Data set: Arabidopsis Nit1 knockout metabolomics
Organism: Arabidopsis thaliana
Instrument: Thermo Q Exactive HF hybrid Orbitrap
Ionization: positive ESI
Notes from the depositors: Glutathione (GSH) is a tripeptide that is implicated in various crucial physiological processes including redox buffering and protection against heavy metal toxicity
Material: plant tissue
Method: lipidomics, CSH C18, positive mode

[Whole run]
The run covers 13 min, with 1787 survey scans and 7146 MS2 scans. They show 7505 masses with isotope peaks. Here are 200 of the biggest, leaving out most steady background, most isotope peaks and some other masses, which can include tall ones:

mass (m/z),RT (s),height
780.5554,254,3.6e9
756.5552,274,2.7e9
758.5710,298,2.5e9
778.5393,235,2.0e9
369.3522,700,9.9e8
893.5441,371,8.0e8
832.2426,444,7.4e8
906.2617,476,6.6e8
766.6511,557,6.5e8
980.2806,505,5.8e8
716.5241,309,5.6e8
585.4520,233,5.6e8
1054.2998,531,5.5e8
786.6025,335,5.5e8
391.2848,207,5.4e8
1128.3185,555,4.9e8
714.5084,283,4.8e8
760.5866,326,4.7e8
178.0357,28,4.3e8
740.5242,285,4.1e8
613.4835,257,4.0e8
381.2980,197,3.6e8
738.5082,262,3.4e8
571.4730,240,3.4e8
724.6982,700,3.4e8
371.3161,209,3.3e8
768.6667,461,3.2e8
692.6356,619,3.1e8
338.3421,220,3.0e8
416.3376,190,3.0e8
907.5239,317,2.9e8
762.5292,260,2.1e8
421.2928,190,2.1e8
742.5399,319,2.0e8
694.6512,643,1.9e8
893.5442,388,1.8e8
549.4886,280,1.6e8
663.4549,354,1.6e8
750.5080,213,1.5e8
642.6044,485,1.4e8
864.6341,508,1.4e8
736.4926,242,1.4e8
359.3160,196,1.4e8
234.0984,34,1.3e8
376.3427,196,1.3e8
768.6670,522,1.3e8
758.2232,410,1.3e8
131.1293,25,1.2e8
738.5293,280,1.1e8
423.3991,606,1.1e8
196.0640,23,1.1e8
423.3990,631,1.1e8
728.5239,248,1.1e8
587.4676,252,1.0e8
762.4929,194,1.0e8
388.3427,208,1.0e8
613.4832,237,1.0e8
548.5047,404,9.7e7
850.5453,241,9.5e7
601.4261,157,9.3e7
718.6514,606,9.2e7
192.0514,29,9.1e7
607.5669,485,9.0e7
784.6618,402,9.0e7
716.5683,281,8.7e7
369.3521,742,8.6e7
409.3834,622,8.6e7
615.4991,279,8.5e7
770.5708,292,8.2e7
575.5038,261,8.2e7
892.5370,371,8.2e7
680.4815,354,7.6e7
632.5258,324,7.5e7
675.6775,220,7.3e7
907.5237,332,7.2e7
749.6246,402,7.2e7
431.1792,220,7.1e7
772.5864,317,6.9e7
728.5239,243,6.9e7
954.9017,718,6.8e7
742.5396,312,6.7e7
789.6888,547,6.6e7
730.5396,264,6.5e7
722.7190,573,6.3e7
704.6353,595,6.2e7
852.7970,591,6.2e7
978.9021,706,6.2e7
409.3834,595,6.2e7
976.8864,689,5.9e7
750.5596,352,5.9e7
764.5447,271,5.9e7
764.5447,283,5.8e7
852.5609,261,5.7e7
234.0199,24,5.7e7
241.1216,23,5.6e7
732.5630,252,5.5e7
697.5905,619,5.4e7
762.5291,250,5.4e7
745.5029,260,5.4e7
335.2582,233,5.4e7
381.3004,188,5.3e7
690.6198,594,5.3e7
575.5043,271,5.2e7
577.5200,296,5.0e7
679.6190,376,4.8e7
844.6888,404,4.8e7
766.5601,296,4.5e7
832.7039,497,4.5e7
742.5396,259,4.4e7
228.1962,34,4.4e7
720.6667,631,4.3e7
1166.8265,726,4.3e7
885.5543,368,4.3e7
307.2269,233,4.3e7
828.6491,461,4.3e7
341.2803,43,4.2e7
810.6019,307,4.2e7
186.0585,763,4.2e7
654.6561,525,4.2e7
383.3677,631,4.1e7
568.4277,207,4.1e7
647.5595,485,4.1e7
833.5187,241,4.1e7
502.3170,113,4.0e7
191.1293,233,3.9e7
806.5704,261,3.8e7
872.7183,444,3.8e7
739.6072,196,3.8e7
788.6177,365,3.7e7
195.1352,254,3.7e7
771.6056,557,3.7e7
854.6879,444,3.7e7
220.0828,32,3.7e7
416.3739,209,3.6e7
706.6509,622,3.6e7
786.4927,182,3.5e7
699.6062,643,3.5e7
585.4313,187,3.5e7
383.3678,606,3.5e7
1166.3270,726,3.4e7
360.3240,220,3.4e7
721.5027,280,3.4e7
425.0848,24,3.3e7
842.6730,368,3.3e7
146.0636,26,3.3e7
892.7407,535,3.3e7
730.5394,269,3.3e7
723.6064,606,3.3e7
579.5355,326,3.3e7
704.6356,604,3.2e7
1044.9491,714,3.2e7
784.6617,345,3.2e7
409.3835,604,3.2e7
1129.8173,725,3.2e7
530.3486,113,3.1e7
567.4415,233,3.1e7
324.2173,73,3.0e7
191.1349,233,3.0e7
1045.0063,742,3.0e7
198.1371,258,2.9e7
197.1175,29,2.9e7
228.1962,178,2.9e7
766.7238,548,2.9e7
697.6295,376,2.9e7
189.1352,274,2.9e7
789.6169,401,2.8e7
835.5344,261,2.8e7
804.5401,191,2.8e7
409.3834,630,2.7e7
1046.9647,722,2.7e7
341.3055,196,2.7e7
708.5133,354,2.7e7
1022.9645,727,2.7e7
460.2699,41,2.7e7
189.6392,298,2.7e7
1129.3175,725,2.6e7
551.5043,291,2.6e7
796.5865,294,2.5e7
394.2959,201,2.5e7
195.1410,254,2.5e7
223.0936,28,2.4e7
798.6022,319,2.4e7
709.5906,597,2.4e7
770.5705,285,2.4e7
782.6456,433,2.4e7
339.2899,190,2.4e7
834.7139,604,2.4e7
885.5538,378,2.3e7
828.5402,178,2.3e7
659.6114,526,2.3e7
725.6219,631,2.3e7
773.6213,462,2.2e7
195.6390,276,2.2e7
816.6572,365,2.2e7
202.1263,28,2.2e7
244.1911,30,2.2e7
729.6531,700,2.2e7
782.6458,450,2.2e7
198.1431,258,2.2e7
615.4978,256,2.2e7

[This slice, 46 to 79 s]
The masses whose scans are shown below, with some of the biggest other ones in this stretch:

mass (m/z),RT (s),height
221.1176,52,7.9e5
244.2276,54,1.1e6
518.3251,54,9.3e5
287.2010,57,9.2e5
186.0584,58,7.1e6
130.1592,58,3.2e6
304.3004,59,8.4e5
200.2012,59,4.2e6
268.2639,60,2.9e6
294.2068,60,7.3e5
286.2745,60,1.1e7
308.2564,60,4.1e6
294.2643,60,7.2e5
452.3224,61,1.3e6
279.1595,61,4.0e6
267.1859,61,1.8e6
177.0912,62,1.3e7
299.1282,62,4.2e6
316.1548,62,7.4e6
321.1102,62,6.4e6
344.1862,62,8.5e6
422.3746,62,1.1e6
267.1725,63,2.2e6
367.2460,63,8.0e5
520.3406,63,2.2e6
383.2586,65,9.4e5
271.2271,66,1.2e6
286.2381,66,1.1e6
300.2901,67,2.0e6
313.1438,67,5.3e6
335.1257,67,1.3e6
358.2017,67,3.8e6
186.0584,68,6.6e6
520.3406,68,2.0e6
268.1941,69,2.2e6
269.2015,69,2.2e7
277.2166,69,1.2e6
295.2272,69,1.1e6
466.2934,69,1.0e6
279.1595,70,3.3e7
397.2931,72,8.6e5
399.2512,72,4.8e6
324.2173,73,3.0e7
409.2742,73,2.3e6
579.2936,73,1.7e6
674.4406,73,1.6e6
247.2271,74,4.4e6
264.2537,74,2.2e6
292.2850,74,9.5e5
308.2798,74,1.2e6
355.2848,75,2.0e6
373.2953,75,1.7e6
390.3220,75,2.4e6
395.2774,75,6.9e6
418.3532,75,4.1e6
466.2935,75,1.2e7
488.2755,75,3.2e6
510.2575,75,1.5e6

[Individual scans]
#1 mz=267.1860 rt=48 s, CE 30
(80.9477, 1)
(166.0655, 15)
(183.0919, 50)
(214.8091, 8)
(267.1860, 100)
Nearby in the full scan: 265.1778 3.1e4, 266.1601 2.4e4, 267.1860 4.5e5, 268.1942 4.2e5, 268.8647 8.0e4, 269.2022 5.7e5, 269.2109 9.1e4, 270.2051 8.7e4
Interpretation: The ion is C18H23N2+.
Annotated peaks: 166.0655 = C12H8N+ | 183.0919 = C12H11N2+ (C6H12 lost) | 267.1860 = precursor

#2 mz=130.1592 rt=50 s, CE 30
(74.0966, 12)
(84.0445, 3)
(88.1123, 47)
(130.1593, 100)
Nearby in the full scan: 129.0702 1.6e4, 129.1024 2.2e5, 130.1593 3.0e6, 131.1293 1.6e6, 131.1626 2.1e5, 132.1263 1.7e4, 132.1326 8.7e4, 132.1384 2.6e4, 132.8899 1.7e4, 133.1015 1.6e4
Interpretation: The ion is C8H20N+. Class: Organonitrogen compounds.
Annotated peaks: 74.0966 = C4H12N+ (C4H8 lost) | 88.1123 = C5H14N+ (C3H6 lost) | 130.1593 = precursor

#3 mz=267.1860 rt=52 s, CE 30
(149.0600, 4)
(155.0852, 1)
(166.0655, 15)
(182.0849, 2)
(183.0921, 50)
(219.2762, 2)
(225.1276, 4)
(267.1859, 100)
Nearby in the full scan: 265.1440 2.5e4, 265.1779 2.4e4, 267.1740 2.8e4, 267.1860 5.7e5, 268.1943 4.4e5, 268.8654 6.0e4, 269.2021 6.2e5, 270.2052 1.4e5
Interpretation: The ion is C18H23N2+.
Possible structures for C18H22N2 [M+H]+ (probability): CC(C)CC(C)N=C1C=CC(=Nc2ccccc2)C=C1 0.30 | CCC(C)C(C)N=C1C=CC(=Nc2ccccc2)C=C1 0.04 | other 0.66
Annotated peaks: 166.0655 = C12H8N+ | 183.0921 = C12H11N2+ (C6H12 lost) | 267.1859 = precursor

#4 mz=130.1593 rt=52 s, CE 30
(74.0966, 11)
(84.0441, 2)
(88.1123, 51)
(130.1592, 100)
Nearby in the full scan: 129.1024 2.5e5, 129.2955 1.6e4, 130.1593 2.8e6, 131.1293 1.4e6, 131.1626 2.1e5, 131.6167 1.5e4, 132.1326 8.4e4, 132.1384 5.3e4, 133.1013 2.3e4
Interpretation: The ion is C8H20N+. Class: Organonitrogen compounds.
Annotated peaks: 74.0966 = C4H12N+ (C4H8 lost) | 88.1123 = C5H14N+ (C3H6 lost) | 130.1592 = precursor

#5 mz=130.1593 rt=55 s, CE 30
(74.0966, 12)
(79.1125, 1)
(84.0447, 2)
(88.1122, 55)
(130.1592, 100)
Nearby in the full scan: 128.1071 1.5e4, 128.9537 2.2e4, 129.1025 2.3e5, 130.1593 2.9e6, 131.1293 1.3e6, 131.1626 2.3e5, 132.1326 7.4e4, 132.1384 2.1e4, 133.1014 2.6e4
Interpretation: The ion is C8H20N+. Class: Organonitrogen compounds.
Annotated peaks: 74.0966 = C4H12N+ (C4H8 lost) | 88.1122 = C5H14N+ (C3H6 lost) | 130.1592 = precursor

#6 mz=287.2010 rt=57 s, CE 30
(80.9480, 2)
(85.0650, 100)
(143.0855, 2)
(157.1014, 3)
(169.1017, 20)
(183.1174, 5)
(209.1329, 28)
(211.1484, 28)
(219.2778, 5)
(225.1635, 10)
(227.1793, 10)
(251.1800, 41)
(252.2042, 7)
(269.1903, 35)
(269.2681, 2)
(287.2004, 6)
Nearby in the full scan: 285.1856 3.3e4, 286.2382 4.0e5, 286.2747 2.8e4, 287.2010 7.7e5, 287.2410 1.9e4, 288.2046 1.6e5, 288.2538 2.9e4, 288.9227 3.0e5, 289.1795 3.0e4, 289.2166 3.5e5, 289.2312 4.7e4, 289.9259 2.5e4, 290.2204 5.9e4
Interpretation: The ion is C19H27O2+.
Annotated peaks: 85.0650 = C5H9O+ | 169.1017 = C13H13+ | 183.1174 = C14H15+ | 209.1329 = C16H17+ | 211.1484 = C16H19+ (C3H8O2 lost) | 225.1635 = C17H21+ (C2H6O2 lost) | 227.1793 = C17H23+ (C2H4O2 lost) | 251.1800 = C19H23+ (2 H2O lost) | 269.1903 = C19H25O+ (H2O lost) | 287.2004 = precursor

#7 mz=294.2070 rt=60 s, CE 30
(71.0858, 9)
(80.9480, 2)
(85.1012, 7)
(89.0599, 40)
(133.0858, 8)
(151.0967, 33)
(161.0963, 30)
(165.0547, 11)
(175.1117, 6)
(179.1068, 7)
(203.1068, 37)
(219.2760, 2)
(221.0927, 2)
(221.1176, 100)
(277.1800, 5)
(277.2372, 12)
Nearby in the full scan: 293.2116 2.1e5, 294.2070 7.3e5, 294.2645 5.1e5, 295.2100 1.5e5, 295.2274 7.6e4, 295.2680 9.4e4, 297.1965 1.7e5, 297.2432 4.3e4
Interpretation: Likely formula C17H24O3 ([M+NH4]+, ion C17H28NO3+).
Annotated peaks: 71.0858 = C5H11+ | 85.1012 = C6H13+ | 161.0963 = C11H13O+ | 165.0547 = C9H9O3+ | 175.1117 = C12H15O+ | 179.1068 = C11H15O2+ | 221.1176 = C13H17O3+ (C4H11N lost) | 277.1800 = C17H25O3+ (NH3 lost)

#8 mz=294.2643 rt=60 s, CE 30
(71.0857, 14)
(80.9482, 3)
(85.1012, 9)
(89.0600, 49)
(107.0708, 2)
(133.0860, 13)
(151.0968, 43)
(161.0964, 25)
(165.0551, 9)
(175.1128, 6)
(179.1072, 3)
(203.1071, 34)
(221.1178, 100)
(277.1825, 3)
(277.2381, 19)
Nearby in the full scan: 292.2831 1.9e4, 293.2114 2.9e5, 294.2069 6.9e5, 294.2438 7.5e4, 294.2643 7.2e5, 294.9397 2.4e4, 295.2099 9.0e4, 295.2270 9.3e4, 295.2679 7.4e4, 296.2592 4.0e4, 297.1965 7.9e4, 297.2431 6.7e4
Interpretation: Small ions: 151.0968 C6H15O4+, 89.0600 C4H9O2+, 85.1012 C6H13+, 71.0857 C5H11+. The spectrum may be mixed.

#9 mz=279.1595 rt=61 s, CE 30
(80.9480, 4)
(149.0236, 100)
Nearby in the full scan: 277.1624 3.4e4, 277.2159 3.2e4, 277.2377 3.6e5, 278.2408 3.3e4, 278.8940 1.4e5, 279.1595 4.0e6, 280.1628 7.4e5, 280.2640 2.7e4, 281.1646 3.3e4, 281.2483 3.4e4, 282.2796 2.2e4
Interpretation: Tentatively Dibutyl phthalate, CCCCOC(=O)c1ccccc1C(=O)OCCCC or a related isomer (C16H22O4, [M+H]+). Class: Benzene and substituted derivatives.
Possible structures for C16H22O4 [M+H]+ (probability): Dibutyl phthalate, CCCCOC(=O)c1ccccc1C(=O)OCCCC 0.41 | Octyl hydrogen phthalate, CCCCCCCCOC(=O)c1ccccc1C(=O)O 0.04 | Diisobutyl phthalate, CC(C)COC(=O)c1ccccc1C(=O)OCC(C)C 0.04 | other 0.51
Annotated peaks: 149.0236 = C8H5O3+

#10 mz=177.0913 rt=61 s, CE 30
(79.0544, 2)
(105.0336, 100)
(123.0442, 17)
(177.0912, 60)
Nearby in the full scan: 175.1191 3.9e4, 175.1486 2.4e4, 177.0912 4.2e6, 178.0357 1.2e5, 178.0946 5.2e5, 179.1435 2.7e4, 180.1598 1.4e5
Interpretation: The ion is C11H13O2+. Class: Benzene and substituted derivatives.
Annotated peaks: 105.0336 = C7H5O+ (C4H8O lost) | 123.0442 = C7H7O2+ (C4H6 lost) | 177.0912 = precursor

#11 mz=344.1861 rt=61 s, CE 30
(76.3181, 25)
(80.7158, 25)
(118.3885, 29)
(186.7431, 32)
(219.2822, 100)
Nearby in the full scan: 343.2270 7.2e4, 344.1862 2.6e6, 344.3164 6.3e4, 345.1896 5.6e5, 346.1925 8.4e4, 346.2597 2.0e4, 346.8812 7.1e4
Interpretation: Best ion formula, uncertain: C20H26NO4+. A better scan would help confirm this. Some main peaks are unassigned, so the spectrum may be mixed.

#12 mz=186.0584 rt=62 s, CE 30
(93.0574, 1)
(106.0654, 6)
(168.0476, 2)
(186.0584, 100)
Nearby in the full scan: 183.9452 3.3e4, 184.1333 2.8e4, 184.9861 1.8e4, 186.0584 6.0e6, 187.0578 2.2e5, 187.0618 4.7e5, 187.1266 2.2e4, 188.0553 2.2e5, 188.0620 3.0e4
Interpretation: Best ion formula, uncertain: C8H12NO2S+. This spectrum alone may not be enough to confirm it.
Annotated peaks: 93.0574 = C6H7N+• | 106.0654 = C7H8N+ (CH4O2S lost) | 168.0476 = C8H10NOS+ (H2O lost) | 186.0584 = precursor

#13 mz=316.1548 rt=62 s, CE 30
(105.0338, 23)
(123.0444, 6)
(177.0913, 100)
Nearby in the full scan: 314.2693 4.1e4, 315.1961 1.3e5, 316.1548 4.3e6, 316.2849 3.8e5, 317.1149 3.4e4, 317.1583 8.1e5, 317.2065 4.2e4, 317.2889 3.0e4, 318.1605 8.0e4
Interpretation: Likely formula C18H18O4 ([M+NH4]+, ion C18H22NO4+).
Possible structures for C18H18O4 [M+NH4]+ (probability): 4-benzoyloxybutyl benzoate, O=C(OCCCCOC(=O)c1ccccc1)c1ccccc1 0.18 | 3-benzoyloxybutyl benzoate, CC(CCOC(=O)c1ccccc1)OC(=O)c1ccccc1 0.06 | 3-benzoyloxybutan-2-yl benzoate, CC(OC(=O)c1ccccc1)C(C)OC(=O)c1ccccc1 0.05 | other 0.71
Annotated peaks: 105.0338 = C7H5O+ | 123.0444 = C7H7O2+ | 177.0913 = C11H13O2+

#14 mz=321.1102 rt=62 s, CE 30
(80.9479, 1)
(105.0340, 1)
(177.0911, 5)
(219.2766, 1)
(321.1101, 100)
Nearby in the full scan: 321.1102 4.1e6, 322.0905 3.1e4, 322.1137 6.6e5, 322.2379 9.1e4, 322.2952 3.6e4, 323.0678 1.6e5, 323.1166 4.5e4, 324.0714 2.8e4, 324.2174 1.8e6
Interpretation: Comes out with scan 13, and the two masses fit one molecule, C18H18O4, as [M+NH4]+ there and [M+Na]+ here. That would make the ion C18H18NaO4+.
Annotated peaks: 105.0340 = C7H5O+ | 177.0911 = C11H13O2+ | 321.1101 = precursor

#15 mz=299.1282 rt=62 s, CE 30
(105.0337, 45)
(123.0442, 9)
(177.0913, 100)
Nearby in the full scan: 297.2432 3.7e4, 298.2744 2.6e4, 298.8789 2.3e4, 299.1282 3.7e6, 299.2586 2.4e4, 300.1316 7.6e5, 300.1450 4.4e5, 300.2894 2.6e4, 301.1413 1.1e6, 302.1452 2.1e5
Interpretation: Appears at about the same time as scan 13, and together they fit one molecule, C18H18O4, as [M+NH4]+ there and [M+H]+ here. So this ion is probably C18H19O4+.
Possible structures for C18H18O4 [M+H]+ (probability): 4-benzoyloxybutyl benzoate, O=C(OCCCCOC(=O)c1ccccc1)c1ccccc1 0.17 | 3-benzoyloxybutyl benzoate, CC(CCOC(=O)c1ccccc1)OC(=O)c1ccccc1 0.08 | other 0.75
Annotated peaks: 105.0337 = C7H5O+ | 123.0442 = C7H7O2+ | 177.0913 = C11H13O2+

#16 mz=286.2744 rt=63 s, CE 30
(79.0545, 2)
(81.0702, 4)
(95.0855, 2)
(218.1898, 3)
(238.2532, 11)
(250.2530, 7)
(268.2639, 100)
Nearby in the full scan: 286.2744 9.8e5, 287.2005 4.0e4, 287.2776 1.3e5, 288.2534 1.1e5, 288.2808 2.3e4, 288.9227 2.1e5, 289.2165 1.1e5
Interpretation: Likely formula C17H35NO2 ([M+H]+, ion C17H36NO2+). Class: Organooxygen compounds.
Annotated peaks: 81.0702 = C6H9+ | 238.2532 = C16H32N+ (CH4O2 lost) | 250.2530 = C17H32N+ (2 H2O lost) | 268.2639 = C17H34NO+ (H2O lost)

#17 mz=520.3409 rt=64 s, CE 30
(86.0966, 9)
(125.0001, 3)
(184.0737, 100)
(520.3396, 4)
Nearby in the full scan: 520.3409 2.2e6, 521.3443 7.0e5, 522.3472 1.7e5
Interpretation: Likely formula C26H50NO7P ([M+H]+, ion C26H51NO7P+). Class: Glycerophospholipids.
Annotated peaks: 86.0966 = C5H12N+ | 184.0737 = C5H15NO4P+ | 520.3396 = precursor

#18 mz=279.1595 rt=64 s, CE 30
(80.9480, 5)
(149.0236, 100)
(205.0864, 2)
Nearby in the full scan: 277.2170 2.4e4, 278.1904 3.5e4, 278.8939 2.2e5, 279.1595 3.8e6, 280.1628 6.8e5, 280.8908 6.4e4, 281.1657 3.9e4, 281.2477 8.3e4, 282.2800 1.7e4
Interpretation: Tentatively Dibutyl phthalate, CCCCOC(=O)c1ccccc1C(=O)OCCCC or a related isomer (C16H22O4, [M+H]+). Class: Benzene and substituted derivatives.
Possible structures for C16H22O4 [M+H]+ (probability): Dibutyl phthalate, CCCCOC(=O)c1ccccc1C(=O)OCCCC 0.47 | Diisobutyl phthalate, CC(C)COC(=O)c1ccccc1C(=O)OCC(C)C 0.05 | Octyl hydrogen phthalate, CCCCCCCCOC(=O)c1ccccc1C(=O)O 0.04 | Butyl isobutyl phthalate, CCCCOC(=O)c1ccccc1C(=O)OCC(C)C 0.03 | other 0.41
Annotated peaks: 149.0236 = C8H5O3+

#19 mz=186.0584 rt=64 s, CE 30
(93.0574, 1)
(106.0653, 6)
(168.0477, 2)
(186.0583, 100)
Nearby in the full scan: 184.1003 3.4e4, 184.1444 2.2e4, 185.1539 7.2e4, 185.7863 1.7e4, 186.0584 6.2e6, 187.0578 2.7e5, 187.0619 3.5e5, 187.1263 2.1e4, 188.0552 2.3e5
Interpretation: Best ion formula, uncertain: C8H12NO2S+. This spectrum alone may not be enough to confirm it.
Annotated peaks: 93.0574 = C6H7N+• | 106.0653 = C7H8N+ (CH4O2S lost) | 168.0477 = C8H10NOS+ (H2O lost) | 186.0583 = precursor

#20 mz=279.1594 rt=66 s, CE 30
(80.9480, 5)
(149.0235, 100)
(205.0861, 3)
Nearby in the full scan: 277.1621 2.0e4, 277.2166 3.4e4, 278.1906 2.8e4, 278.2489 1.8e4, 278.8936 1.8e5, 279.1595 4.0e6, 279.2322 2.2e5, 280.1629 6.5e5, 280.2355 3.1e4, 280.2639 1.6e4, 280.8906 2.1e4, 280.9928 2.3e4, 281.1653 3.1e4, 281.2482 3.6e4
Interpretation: Tentatively Dibutyl phthalate, CCCCOC(=O)c1ccccc1C(=O)OCCCC or a related isomer (C16H22O4, [M+H]+). Class: Benzene and substituted derivatives.
Possible structures for C16H22O4 [M+H]+ (probability): Dibutyl phthalate, CCCCOC(=O)c1ccccc1C(=O)OCCCC 0.47 | other 0.53
Annotated peaks: 149.0235 = C8H5O3+

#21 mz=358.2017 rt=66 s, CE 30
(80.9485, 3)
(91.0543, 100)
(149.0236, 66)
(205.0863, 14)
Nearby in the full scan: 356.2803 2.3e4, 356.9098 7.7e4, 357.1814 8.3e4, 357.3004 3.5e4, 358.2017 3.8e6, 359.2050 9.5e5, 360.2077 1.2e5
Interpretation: Likely formula C21H24O4 ([M+NH4]+, ion C21H28NO4+).
Possible structures for C21H24O4 [M+NH4]+ (probability): 1-O-butyl 2-O-(1-phenylpropyl) benzene-1,2-dicarboxylate, CCCCOC(=O)c1ccccc1C(=O)OC(CC)c1ccccc1 0.11 | 1-O-butyl 2-O-(3-phenylpropyl) benzene-1,2-dicarboxylate, CCCCOC(=O)c1ccccc1C(=O)OCCCc1ccccc1 0.06 | 1-O-butyl 3-O-(3-phenylpropyl) benzene-1,3-dicarboxylate, CCCCOC(=O)c1cccc(C(=O)OCCCc2ccccc2)c1 0.03 | other 0.80
Annotated peaks: 91.0543 = C7H7+ | 149.0236 = C8H5O3+ | 205.0863 = C12H13O3+

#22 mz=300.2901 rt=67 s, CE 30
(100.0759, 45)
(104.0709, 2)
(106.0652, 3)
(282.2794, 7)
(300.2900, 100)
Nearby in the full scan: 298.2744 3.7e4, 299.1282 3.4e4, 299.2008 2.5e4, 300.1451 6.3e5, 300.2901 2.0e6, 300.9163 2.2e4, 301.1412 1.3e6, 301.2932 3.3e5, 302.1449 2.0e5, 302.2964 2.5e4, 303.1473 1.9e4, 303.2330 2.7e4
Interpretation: The ion is C18H38NO2+.
Annotated peaks: 100.0759 = C5H10NO+ | 104.0709 = C4H10NO2+ | 282.2794 = C18H36NO+ (H2O lost) | 300.2900 = precursor

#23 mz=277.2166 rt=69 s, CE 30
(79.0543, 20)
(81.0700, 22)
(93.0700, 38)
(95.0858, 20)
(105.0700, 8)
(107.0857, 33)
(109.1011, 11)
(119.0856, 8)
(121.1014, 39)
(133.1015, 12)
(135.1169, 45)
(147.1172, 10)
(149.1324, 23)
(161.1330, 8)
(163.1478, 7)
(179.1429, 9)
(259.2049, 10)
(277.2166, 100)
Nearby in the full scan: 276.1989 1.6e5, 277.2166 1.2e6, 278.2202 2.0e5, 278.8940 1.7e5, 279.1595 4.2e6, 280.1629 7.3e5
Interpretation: The ion is C18H29O2+.
Annotated peaks: 79.0543 = C6H7+ | 81.0700 = C6H9+ | 93.0700 = C7H9+ | 95.0858 = C7H11+ | 105.0700 = C8H9+ | 107.0857 = C8H11+ | 109.1011 = C8H13+ | 119.0856 = C9H11+ | 133.1015 = C10H13+ | 135.1169 = C10H15+ | 147.1172 = C11H15+ | 149.1324 = C11H17+ | 161.1330 = C12H17+ | 163.1478 = C12H19+ | 179.1429 = C12H19O+ (C6H10O lost) | 277.2166 = precursor

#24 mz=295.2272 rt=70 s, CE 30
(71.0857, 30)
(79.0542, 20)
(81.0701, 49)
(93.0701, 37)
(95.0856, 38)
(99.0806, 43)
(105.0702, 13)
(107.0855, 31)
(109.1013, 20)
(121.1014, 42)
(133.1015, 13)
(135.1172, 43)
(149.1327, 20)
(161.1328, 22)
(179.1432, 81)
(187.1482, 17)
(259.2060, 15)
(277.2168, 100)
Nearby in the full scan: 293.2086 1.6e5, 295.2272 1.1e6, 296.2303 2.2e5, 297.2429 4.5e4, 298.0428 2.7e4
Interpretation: [M+H]+ of FA 18:3;O, C18H30O3; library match, given at the level the spectrum supports.
Annotated peaks: 71.0857 = C5H11+ | 79.0542 = C6H7+ | 81.0701 = C6H9+ | 93.0701 = C7H9+ | 95.0856 = C7H11+ | 99.0806 = C6H11O+ | 105.0702 = C8H9+ | 107.0855 = C8H11+ | 109.1013 = C8H13+ | 133.1015 = C10H13+ | 135.1172 = C10H15+ | 149.1327 = C11H17+ | 161.1328 = C12H17+ | 179.1432 = C12H19O+ | 277.2168 = C18H29O2+ (H2O lost)

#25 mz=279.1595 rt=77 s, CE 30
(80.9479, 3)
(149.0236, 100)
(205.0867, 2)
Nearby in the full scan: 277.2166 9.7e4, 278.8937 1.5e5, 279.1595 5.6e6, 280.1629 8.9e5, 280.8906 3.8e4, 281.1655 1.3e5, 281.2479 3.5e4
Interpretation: Tentatively Dibutyl phthalate, CCCCOC(=O)c1ccccc1C(=O)OCCCC or a related isomer (C16H22O4, [M+H]+). Class: Benzene and substituted derivatives.
Possible structures for C16H22O4 [M+H]+ (probability): Dibutyl phthalate, CCCCOC(=O)c1ccccc1C(=O)OCCCC 0.41 | Diisobutyl phthalate, CC(C)COC(=O)c1ccccc1C(=O)OCC(C)C 0.04 | Octyl hydrogen phthalate, CCCCCCCCOC(=O)c1ccccc1C(=O)O 0.03 | other 0.52
Annotated peaks: 149.0236 = C8H5O3+

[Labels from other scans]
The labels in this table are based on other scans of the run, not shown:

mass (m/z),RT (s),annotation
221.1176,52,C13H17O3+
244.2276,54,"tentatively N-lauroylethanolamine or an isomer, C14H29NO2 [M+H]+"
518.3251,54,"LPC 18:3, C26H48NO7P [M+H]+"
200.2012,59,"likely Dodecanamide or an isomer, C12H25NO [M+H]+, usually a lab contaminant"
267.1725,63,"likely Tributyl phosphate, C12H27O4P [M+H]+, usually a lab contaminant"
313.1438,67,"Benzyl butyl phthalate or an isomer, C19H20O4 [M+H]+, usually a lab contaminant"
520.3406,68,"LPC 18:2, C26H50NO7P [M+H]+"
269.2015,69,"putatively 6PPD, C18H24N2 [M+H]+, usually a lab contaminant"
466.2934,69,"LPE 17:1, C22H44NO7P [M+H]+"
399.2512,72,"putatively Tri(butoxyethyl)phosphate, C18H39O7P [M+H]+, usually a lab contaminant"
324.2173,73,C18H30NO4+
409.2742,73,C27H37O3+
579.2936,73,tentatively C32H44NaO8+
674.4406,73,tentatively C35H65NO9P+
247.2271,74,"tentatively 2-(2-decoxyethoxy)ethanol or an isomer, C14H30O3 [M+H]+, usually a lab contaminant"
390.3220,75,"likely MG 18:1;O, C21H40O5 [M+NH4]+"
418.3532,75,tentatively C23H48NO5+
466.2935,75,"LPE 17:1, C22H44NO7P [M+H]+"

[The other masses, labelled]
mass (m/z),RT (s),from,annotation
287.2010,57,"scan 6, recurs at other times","C19H27O2+ (perhaps background, or a peak's tail)"
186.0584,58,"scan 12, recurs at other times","tentatively C8H12NO2S+ (perhaps background, or a peak's tail)"
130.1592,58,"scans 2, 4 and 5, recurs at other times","C8H20N+ (perhaps background, or a peak's tail)"
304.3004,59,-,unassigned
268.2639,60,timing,probably [M+H-H2O]+ of the molecule that gives 286.2745 (C17H35NO2)
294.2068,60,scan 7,probably C17H24O3 [M+NH4]+
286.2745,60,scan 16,probably C17H35NO2 [M+H]+
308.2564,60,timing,probably [M+Na]+ of the molecule that gives 286.2745 (C17H35NO2)
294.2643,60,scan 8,unassigned
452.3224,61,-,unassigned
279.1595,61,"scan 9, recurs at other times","tentatively Dibutyl phthalate or an isomer, C16H22O4 [M+H]+, usually a lab contaminant (perhaps background, or a peak's tail)"
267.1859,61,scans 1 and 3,C18H23N2+
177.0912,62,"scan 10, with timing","C11H13O2+, probably an in-source fragment of the molecule that gives 316.1548 (C18H18O4)"
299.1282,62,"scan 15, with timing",probably [M+H]+ of the molecule that gives 316.1548 (C18H18O4)
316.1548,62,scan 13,probably C18H18O4 [M+NH4]+
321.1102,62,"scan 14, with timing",probably [M+Na]+ of the molecule that gives 316.1548 (C18H18O4)
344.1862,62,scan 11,tentatively C20H26NO4+ (the spectrum may be mixed)
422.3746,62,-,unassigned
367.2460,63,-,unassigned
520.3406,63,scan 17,probably C26H50NO7P [M+H]+
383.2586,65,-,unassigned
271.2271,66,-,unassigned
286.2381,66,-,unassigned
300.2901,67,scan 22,C18H38NO2+
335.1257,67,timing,"probably [M+Na]+ of the molecule that gives 313.1438 (Benzyl butyl phthalate or an isomer), usually a lab contaminant"
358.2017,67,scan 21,probably C21H24O4 [M+NH4]+
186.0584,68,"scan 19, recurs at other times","tentatively C8H12NO2S+ (perhaps background, or a peak's tail)"
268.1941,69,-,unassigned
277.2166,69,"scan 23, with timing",probably [M+H-H2O]+ of the molecule that gives 295.2272 (putatively FA 18:3;O)
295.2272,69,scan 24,"putatively FA 18:3;O, C18H30O3 [M+H]+"
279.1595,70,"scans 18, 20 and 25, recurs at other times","tentatively Dibutyl phthalate or an isomer, C16H22O4 [M+H]+, usually a lab contaminant (perhaps background, or a peak's tail)"
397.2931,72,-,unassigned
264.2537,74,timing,"probably [M+NH4]+ of the molecule that gives 247.2271 (tentatively 2-(2-decoxyethoxy)ethanol or an isomer), usually a lab contaminant"
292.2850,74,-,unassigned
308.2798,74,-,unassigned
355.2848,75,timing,probably [M+H-H2O]+ of the molecule that gives 390.3220 (likely MG 18:1;O)
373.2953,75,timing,probably [M+H]+ of the molecule that gives 390.3220 (likely MG 18:1;O)
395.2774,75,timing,probably [M+Na]+ of the molecule that gives 390.3220 (likely MG 18:1;O)
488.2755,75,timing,probably [M+Na]+ of the molecule that gives 466.2935 (LPE 17:1)
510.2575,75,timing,probably [M+2Na-H]+ of the molecule that gives 466.2935 (LPE 17:1)

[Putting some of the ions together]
- At 60 s, 3 masses probably come from one molecule, C17H35NO2: 286.2745 [M+H]+, 308.2564 [M+Na]+ and 268.2639 [M+H-H2O]+.
- At 62 s, 4 masses probably come from one molecule, C18H18O4: 316.1548 [M+NH4]+, 299.1282 [M+H]+, 321.1102 [M+Na]+ and 177.0912 fragment.
- At 67 s, 2 masses probably come from one molecule, Benzyl butyl phthalate or an isomer (C19H20O4), usually a lab contaminant: 313.1438 [M+H]+ and 335.1257 [M+Na]+.
- At 69 s, 2 masses probably come from one molecule, putatively FA 18:3;O (C18H30O3): 295.2272 [M+H]+ and 277.2166 [M+H-H2O]+.
- At 74 s, 2 masses probably come from one molecule, tentatively 2-(2-decoxyethoxy)ethanol or an isomer (C14H30O3), usually a lab contaminant: 247.2271 [M+H]+ and 264.2537 [M+NH4]+.
- At 75 s, 3 masses probably come from one molecule, LPE 17:1 (C22H44NO7P): 466.2935 [M+H]+, 488.2755 [M+Na]+ and 510.2575 [M+2Na-H]+.
- At 75 s, 4 masses probably come from one molecule, likely MG 18:1;O (C21H40O5): 390.3220 [M+NH4]+, 373.2953 [M+H]+, 395.2774 [M+Na]+ and 355.2848 [M+H-H2O]+.